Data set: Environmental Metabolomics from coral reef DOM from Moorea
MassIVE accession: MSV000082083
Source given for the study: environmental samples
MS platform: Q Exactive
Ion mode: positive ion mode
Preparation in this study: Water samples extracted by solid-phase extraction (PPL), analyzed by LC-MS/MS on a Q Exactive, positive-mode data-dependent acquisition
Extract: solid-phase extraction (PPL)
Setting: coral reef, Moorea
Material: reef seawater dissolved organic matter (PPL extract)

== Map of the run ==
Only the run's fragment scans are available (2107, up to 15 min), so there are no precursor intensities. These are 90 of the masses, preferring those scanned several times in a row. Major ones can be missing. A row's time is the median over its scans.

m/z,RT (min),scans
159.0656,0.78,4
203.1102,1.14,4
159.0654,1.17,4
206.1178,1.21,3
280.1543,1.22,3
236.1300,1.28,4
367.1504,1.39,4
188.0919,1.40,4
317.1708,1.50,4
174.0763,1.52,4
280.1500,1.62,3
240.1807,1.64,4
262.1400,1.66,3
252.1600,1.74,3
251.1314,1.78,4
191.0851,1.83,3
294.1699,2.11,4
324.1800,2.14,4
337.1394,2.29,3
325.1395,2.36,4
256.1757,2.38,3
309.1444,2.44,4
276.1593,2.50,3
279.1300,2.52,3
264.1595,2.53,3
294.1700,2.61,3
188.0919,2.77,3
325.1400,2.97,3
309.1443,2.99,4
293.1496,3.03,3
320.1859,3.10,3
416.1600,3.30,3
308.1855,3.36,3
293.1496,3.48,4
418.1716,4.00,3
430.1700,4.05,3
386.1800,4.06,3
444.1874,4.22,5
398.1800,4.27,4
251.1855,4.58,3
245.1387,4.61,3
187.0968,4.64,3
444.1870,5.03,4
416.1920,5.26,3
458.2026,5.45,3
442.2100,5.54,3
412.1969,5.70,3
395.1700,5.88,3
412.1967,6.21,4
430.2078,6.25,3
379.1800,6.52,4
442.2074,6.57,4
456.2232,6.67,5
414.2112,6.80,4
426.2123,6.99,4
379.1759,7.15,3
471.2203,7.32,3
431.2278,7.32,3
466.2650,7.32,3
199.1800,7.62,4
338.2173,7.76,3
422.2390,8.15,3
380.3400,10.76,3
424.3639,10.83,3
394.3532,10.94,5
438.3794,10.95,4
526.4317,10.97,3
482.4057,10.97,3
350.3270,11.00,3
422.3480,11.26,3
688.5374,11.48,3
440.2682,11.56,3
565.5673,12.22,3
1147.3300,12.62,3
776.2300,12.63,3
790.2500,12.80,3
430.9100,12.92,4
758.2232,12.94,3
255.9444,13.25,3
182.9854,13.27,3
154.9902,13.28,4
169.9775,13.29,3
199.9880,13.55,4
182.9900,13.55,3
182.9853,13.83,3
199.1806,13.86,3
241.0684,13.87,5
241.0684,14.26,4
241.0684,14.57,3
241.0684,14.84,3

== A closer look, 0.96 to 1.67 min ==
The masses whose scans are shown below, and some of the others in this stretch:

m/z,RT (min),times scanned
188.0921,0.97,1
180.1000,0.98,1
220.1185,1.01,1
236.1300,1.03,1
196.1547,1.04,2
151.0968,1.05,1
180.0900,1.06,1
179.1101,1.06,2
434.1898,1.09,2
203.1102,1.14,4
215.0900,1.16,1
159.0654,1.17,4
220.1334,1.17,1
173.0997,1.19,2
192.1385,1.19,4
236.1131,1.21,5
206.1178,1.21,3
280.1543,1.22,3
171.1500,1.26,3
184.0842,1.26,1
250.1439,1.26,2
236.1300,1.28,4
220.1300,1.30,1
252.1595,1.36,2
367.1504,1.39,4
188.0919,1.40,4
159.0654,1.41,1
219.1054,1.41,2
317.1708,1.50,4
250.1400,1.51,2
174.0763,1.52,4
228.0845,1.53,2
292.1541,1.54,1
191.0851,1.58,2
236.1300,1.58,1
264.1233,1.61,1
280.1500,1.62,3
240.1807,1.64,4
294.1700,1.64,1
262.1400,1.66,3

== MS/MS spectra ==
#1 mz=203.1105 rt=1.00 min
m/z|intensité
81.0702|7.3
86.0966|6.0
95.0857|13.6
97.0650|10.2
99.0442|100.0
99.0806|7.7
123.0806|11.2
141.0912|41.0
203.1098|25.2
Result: Best ion formula, uncertain: C10H19O2S+. (p = 0.82).
Peak assignments: 81.0702 = C6H9+ | 95.0857 = C7H11+ | 97.0650 = C6H9O+ | 99.0442 = C5H7O2+ | 99.0806 = C6H11O+ | 123.0806 = C8H11O+ | 141.0912 = C8H13O2+ loss of C2H6S | 203.1098 = C10H19O2S+ (precursor)

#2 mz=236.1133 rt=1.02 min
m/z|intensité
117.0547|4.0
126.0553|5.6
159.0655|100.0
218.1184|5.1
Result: Likely triacetin, CC(=O)OCC(COC(C)=O)OC(C)=O (C9H14O6, [M+NH4]+). (p = 0.81).
Peak assignments: 159.0655 = C7H11O4+ loss of C2H7NO2
Ranked candidates for C9H14O6 [M+NH4]+: 81% triacetin, CC(=O)OCC(COC(C)=O)OC(C)=O | 4% 1,1-diacetyloxypropan-2-yl acetate, CC(=O)OC(C)C(OC(C)=O)OC(C)=O | 15% other

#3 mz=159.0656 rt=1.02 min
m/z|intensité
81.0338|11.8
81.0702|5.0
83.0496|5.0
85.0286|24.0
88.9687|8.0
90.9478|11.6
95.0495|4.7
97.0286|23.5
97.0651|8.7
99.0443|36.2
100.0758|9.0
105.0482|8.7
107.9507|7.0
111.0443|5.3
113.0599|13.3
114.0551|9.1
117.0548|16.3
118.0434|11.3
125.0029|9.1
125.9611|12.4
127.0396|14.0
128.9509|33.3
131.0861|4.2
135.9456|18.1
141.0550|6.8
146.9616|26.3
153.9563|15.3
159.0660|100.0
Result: Composition C7H11O4+; not identified further. Possibly formed in the source.

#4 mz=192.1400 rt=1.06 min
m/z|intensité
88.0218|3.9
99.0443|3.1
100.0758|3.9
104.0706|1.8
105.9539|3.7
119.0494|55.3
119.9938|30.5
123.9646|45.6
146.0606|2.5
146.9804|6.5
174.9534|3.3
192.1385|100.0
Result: Low-mass fragments fit 100.0758 C5H10NO+. No formula scored well. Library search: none.

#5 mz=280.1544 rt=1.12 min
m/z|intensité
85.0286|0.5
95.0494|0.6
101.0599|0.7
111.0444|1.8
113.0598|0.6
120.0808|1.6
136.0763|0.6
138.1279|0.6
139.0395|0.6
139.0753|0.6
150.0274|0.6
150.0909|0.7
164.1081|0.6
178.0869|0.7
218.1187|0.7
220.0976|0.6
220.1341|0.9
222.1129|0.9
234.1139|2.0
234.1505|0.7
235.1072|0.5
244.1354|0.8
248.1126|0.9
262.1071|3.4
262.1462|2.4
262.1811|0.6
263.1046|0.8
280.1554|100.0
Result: Composition C15H22NO4+; not identified further. (p = 0.93).
Peak assignments: 85.0286 = C4H5O2+ | 95.0494 = C6H7O+ | 101.0599 = C5H9O2+ | 111.0444 = C6H7O2+ | 113.0598 = C6H9O2+ | 120.0808 = C8H10N+ | 136.0763 = C8H10NO+ | 138.1279 = C9H16N+ | 139.0395 = C7H7O3+ | 139.0753 = C8H11O2+ | 150.0909 = C9H12NO+ | 164.1081 = C10H14NO+ | 178.0869 = C10H12NO2+ | 218.1187 = C13H16NO2+ loss of C2H6O2 | 220.0976 = C12H14NO3+ loss of C3H8O | 220.1341 = C13H18NO2+ loss of C2H4O2 | 222.1129 = C12H16NO3+ loss of C3H6O | 280.1554 = C15H22NO4+ (precursor)

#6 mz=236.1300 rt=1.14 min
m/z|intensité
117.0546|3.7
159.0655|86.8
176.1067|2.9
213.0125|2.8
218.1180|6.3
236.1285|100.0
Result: Best ion formula, uncertain: C13H18NO3+.

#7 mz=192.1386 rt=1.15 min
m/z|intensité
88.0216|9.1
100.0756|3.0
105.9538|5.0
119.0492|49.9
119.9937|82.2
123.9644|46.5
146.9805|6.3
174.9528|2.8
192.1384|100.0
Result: Composition C12H18NO+; not identified further.

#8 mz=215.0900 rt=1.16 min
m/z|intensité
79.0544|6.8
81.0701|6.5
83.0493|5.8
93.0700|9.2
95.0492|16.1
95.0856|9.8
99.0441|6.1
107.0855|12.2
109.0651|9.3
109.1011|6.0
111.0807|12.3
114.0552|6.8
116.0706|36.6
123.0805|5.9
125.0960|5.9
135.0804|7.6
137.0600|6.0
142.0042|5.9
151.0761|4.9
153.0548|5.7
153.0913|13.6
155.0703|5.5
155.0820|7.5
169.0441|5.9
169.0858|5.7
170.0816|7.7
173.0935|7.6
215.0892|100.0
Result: C8H16NaO5+; most likely C8H16O5 as [M+Na]+. No structure assigned. (p = 0.82).
Peak assignments: 79.0544 = C6H7+ | 81.0701 = C6H9+ | 83.0493 = C5H7O+ | 93.0700 = C7H9+ | 95.0492 = C6H7O+ | 95.0856 = C7H11+ | 99.0441 = C5H7O2+ | 107.0855 = C8H11+ | 109.0651 = C7H9O+ | 111.0807 = C7H11O+ | 123.0805 = C8H11O+ | 137.0600 = C8H9O2+ | 155.0703 = C8H11O3+ | 215.0892 = C8H16NaO5+ (precursor)

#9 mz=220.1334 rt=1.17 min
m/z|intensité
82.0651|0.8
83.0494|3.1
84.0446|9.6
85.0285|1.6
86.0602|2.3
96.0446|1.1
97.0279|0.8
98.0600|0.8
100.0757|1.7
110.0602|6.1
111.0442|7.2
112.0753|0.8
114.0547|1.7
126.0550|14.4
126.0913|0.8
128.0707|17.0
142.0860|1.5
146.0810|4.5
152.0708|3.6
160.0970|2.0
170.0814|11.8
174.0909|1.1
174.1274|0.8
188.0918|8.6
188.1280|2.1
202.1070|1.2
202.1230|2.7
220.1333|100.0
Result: C13H18NO2+; most likely C13H17NO2 as [M+H]+. No structure assigned. (p = 0.79).
Peak assignments: 82.0651 = C5H8N+ | 83.0494 = C5H7O+ | 84.0446 = C4H6NO+ | 85.0285 = C4H5O2+ | 86.0602 = C4H8NO+ | 96.0446 = C5H6NO+ | 97.0279 = C5H5O2+ | 98.0600 = C5H8NO+ | 100.0757 = C5H10NO+ | 110.0602 = C6H8NO+ | 111.0442 = C6H7O2+ | 112.0753 = C6H10NO+ | 114.0547 = C5H8NO2+ | 126.0550 = C6H8NO2+ loss of C7H10 | 126.0913 = C7H12NO+ loss of C6H6O | 128.0707 = C6H10NO2+ loss of C7H8 | 142.0860 = C7H12NO2+ loss of C6H6 | 152.0708 = C8H10NO2+ loss of C5H8 | 174.0909 = C11H12NO+ loss of C2H6O | 174.1274 = C12H16N+ loss of CH2O2 | 202.1230 = C13H16NO+ loss of H2O | 220.1333 = C13H18NO2+ (precursor)

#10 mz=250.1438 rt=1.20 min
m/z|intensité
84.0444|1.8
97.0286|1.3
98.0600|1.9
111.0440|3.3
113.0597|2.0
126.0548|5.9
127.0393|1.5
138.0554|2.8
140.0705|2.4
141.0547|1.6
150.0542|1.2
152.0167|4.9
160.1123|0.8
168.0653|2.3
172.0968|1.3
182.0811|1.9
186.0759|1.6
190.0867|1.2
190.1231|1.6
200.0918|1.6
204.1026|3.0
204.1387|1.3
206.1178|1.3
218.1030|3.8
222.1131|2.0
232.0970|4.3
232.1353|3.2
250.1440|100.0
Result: Composition C14H20NO3+; not identified further. (p = 1.00).
Peak assignments: 84.0444 = C4H6NO+ | 97.0286 = C5H5O2+ | 98.0600 = C5H8NO+ | 111.0440 = C6H7O2+ | 113.0597 = C6H9O2+ | 126.0548 = C6H8NO2+ | 127.0393 = C6H7O3+ | 138.0554 = C7H8NO2+ | 140.0705 = C7H10NO2+ | 141.0547 = C7H9O3+ | 150.0542 = C8H8NO2+ | 160.1123 = C11H14N+ loss of C3H6O3 | 168.0653 = C8H10NO3+ loss of C6H10 | 172.0968 = C8H14NO3+ loss of C6H6 | 182.0811 = C9H12NO3+ loss of C5H8 | 190.0867 = C11H12NO2+ loss of C3H8O | 190.1231 = C12H16NO+ loss of C2H4O2 | 204.1026 = C12H14NO2+ loss of C2H6O | 204.1387 = C13H18NO+ loss of CH2O2 | 206.1178 = C12H16NO2+ loss of C2H4O | 222.1131 = C12H16NO3+ loss of C2H4 | 250.1440 = C14H20NO3+ (precursor)

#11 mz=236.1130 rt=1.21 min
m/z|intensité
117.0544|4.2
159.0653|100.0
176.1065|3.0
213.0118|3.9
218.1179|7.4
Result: Likely triacetin, CC(=O)OCC(COC(C)=O)OC(C)=O (C9H14O6, [M+NH4]+). (p = 0.81).
Peak assignments: 117.0544 = C5H9O3+ | 159.0653 = C7H11O4+ loss of C2H7NO2
Ranked candidates for C9H14O6 [M+NH4]+: 81% triacetin, CC(=O)OCC(COC(C)=O)OC(C)=O | 4% 1,1-diacetyloxypropan-2-yl acetate, CC(=O)OC(C)C(OC(C)=O)OC(C)=O | 15% other

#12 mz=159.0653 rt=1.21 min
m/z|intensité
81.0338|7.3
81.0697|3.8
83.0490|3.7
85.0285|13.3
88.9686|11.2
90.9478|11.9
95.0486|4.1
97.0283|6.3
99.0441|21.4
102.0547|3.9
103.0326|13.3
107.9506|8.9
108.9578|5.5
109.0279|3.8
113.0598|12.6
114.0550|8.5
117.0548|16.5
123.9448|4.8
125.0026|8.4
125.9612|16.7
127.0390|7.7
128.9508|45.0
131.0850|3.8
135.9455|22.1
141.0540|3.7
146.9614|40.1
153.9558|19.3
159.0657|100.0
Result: Composition C7H11O4+; not identified further. Possibly formed in the source. Some main peaks are unassigned, so the spectrum may be mixed.

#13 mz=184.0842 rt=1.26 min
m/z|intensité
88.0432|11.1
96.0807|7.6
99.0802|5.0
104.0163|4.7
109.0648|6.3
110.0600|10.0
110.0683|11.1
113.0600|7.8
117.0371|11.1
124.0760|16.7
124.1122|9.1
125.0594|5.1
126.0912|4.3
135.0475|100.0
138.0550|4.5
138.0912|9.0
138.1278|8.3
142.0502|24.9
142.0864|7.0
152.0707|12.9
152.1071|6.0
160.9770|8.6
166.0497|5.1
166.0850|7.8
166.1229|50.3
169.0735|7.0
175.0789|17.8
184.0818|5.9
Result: Low-mass fragments fit 152.0707 C8H10NO2+, 142.0864 C7H12NO2+, 142.0502 C6H8NO3+, 138.0912 C8H12NO+, 124.0760 C7H10NO+, 113.0600 C6H9O2+, 110.0600 C6H8NO+, 109.0648 C7H9O+. No formula scored well. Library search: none.

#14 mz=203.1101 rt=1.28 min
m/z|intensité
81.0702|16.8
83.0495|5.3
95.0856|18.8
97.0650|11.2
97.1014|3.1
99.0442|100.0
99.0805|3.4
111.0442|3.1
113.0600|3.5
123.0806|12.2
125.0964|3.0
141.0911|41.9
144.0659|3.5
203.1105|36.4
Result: Best ion formula, uncertain: C10H19O2S+. (p = 0.82).
Peak assignments: 81.0702 = C6H9+ | 83.0495 = C5H7O+ | 95.0856 = C7H11+ | 97.0650 = C6H9O+ | 99.0442 = C5H7O2+ | 123.0806 = C8H11O+ | 141.0911 = C8H13O2+ loss of C2H6S | 203.1105 = C10H19O2S+ (precursor)

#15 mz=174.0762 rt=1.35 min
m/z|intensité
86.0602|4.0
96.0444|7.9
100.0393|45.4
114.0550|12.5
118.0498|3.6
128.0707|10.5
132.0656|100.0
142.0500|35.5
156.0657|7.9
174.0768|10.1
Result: C7H12NO4+; most likely C7H11NO4 as [M+H]+. No structure assigned. (p = 0.90).
Peak assignments: 86.0602 = C4H8NO+ loss of C3H4O3 | 96.0444 = C5H6NO+ loss of C2H6O3 | 100.0393 = C4H6NO2+ loss of C3H6O2 | 114.0550 = C5H8NO2+ loss of C2H4O2 | 128.0707 = C6H10NO2+ loss of CH2O2 | 132.0656 = C5H10NO3+ loss of C2H2O | 142.0500 = C6H8NO3+ loss of CH4O | 156.0657 = C7H10NO3+ loss of H2O | 174.0768 = C7H12NO4+ (precursor)

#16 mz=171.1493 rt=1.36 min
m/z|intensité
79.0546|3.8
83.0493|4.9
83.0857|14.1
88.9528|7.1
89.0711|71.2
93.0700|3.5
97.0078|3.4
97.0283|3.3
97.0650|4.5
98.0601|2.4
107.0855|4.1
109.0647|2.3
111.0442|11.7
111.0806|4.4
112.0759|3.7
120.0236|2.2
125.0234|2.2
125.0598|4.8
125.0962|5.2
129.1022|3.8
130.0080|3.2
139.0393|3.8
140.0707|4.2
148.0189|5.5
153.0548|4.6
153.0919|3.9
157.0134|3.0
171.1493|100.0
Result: C9H19N2O+; most likely C9H18N2O as [M+H]+. No structure assigned. (p = 0.94).
Peak assignments: 79.0546 = C6H7+ | 83.0493 = C5H7O+ loss of C4H12N2 | 83.0857 = C6H11+ loss of C3H8N2O | 89.0711 = C3H9N2O+ loss of C6H10 | 93.0700 = C7H9+ | 97.0650 = C6H9O+ loss of C3H10N2 | 107.0855 = C8H11+ | 111.0806 = C7H11O+ loss of C2H8N2 | 112.0759 = C6H10NO+ loss of C3H9N | 125.0962 = C8H13O+ loss of CH6N2 | 129.1022 = C6H13N2O+ loss of C3H6 | 171.1493 = C9H19N2O+ (precursor)

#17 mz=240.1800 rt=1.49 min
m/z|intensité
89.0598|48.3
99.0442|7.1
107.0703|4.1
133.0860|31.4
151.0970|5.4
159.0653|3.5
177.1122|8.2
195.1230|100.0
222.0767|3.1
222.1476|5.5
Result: C10H26NO5+; most likely C10H22O5 as [M+NH4]+. No structure assigned. (p = 0.93). Class: Organooxygen compounds.
Peak assignments: 89.0598 = C4H9O2+ | 99.0442 = C5H7O2+ | 107.0703 = C4H11O3+ | 151.0970 = C6H15O4+ loss of C4H11NO | 177.1122 = C8H17O4+ | 195.1230 = C8H19O5+ loss of C2H7N
Ranked candidates for C10H22O5 [M+NH4]+: 43% 3,6,9,12-Tetraoxatetradecan-1-ol, CCOCCOCCOCCOCCO | 57% other

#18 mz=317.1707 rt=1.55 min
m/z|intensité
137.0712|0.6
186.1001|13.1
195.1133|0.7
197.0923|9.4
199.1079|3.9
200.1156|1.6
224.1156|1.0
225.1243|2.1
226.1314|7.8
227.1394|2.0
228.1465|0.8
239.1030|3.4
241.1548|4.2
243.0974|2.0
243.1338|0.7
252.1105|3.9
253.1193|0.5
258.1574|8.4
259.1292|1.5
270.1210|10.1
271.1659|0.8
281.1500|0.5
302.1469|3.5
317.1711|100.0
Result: C14H25N2O6+; most likely C14H24N2O6 as [M+H]+. No structure assigned. (p = 1.00). Class: Carboxylic acids and derivatives.
Peak assignments: 137.0712 = C7H9N2O+ | 195.1133 = C10H15N2O2+ | 197.0923 = C9H13N2O3+ | 199.1079 = C9H15N2O3+ | 225.1243 = C11H17N2O3+ loss of C3H8O3 | 226.1314 = C11H18N2O3+• | 227.1394 = C11H19N2O3+ loss of C3H6O3 | 239.1030 = C11H15N2O4+ | 241.1548 = C12H21N2O3+ loss of C2H4O3 | 243.0974 = C10H15N2O5+ loss of C4H10O | 243.1338 = C11H19N2O4+ loss of C3H6O2 | 252.1105 = C12H16N2O4+• | 253.1193 = C12H17N2O4+ | 259.1292 = C11H19N2O5+ loss of C3H6O | 270.1210 = C12H18N2O5+• | 271.1659 = C13H23N2O4+ loss of CH2O2 | 302.1469 = C13H22N2O6+• | 317.1711 = C14H25N2O6+ (precursor)

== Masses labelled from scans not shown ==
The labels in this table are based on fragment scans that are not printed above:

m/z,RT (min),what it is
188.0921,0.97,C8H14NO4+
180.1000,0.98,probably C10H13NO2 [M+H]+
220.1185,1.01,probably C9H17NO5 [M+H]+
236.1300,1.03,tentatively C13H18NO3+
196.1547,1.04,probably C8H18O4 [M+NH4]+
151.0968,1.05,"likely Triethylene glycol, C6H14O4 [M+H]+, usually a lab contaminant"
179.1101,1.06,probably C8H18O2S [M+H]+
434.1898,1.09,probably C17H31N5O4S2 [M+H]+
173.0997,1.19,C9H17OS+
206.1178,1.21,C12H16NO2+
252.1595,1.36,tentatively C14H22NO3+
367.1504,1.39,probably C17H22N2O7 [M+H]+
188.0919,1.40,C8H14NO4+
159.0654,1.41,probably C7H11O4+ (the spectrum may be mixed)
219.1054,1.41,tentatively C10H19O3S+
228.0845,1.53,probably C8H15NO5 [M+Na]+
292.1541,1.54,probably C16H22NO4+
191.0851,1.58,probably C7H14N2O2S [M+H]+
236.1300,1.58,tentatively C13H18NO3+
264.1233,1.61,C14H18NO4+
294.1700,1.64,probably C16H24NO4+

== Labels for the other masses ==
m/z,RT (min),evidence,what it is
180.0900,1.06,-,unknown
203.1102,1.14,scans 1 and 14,tentatively C10H19O2S+
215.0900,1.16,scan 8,probably C8H16O5 [M+Na]+
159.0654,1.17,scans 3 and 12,probably C7H11O4+
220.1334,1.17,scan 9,probably C13H17NO2 [M+H]+
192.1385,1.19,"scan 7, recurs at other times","probably C12H18NO+ (perhaps background, or a peak's tail)"
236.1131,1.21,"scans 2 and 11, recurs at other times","likely triacetin, C9H14O6 [M+NH4]+ (perhaps background, or a peak's tail)"
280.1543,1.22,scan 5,C15H22NO4+
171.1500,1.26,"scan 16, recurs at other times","probably C9H18N2O [M+H]+ (perhaps background, or a peak's tail)"
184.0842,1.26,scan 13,unknown
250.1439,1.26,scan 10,C14H20NO3+
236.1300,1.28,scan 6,tentatively C13H18NO3+
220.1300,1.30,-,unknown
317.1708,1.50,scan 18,probably C14H24N2O6 [M+H]+
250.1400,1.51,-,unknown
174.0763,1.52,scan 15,probably C7H11NO4 [M+H]+
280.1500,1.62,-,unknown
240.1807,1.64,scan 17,probably C10H22O5 [M+NH4]+
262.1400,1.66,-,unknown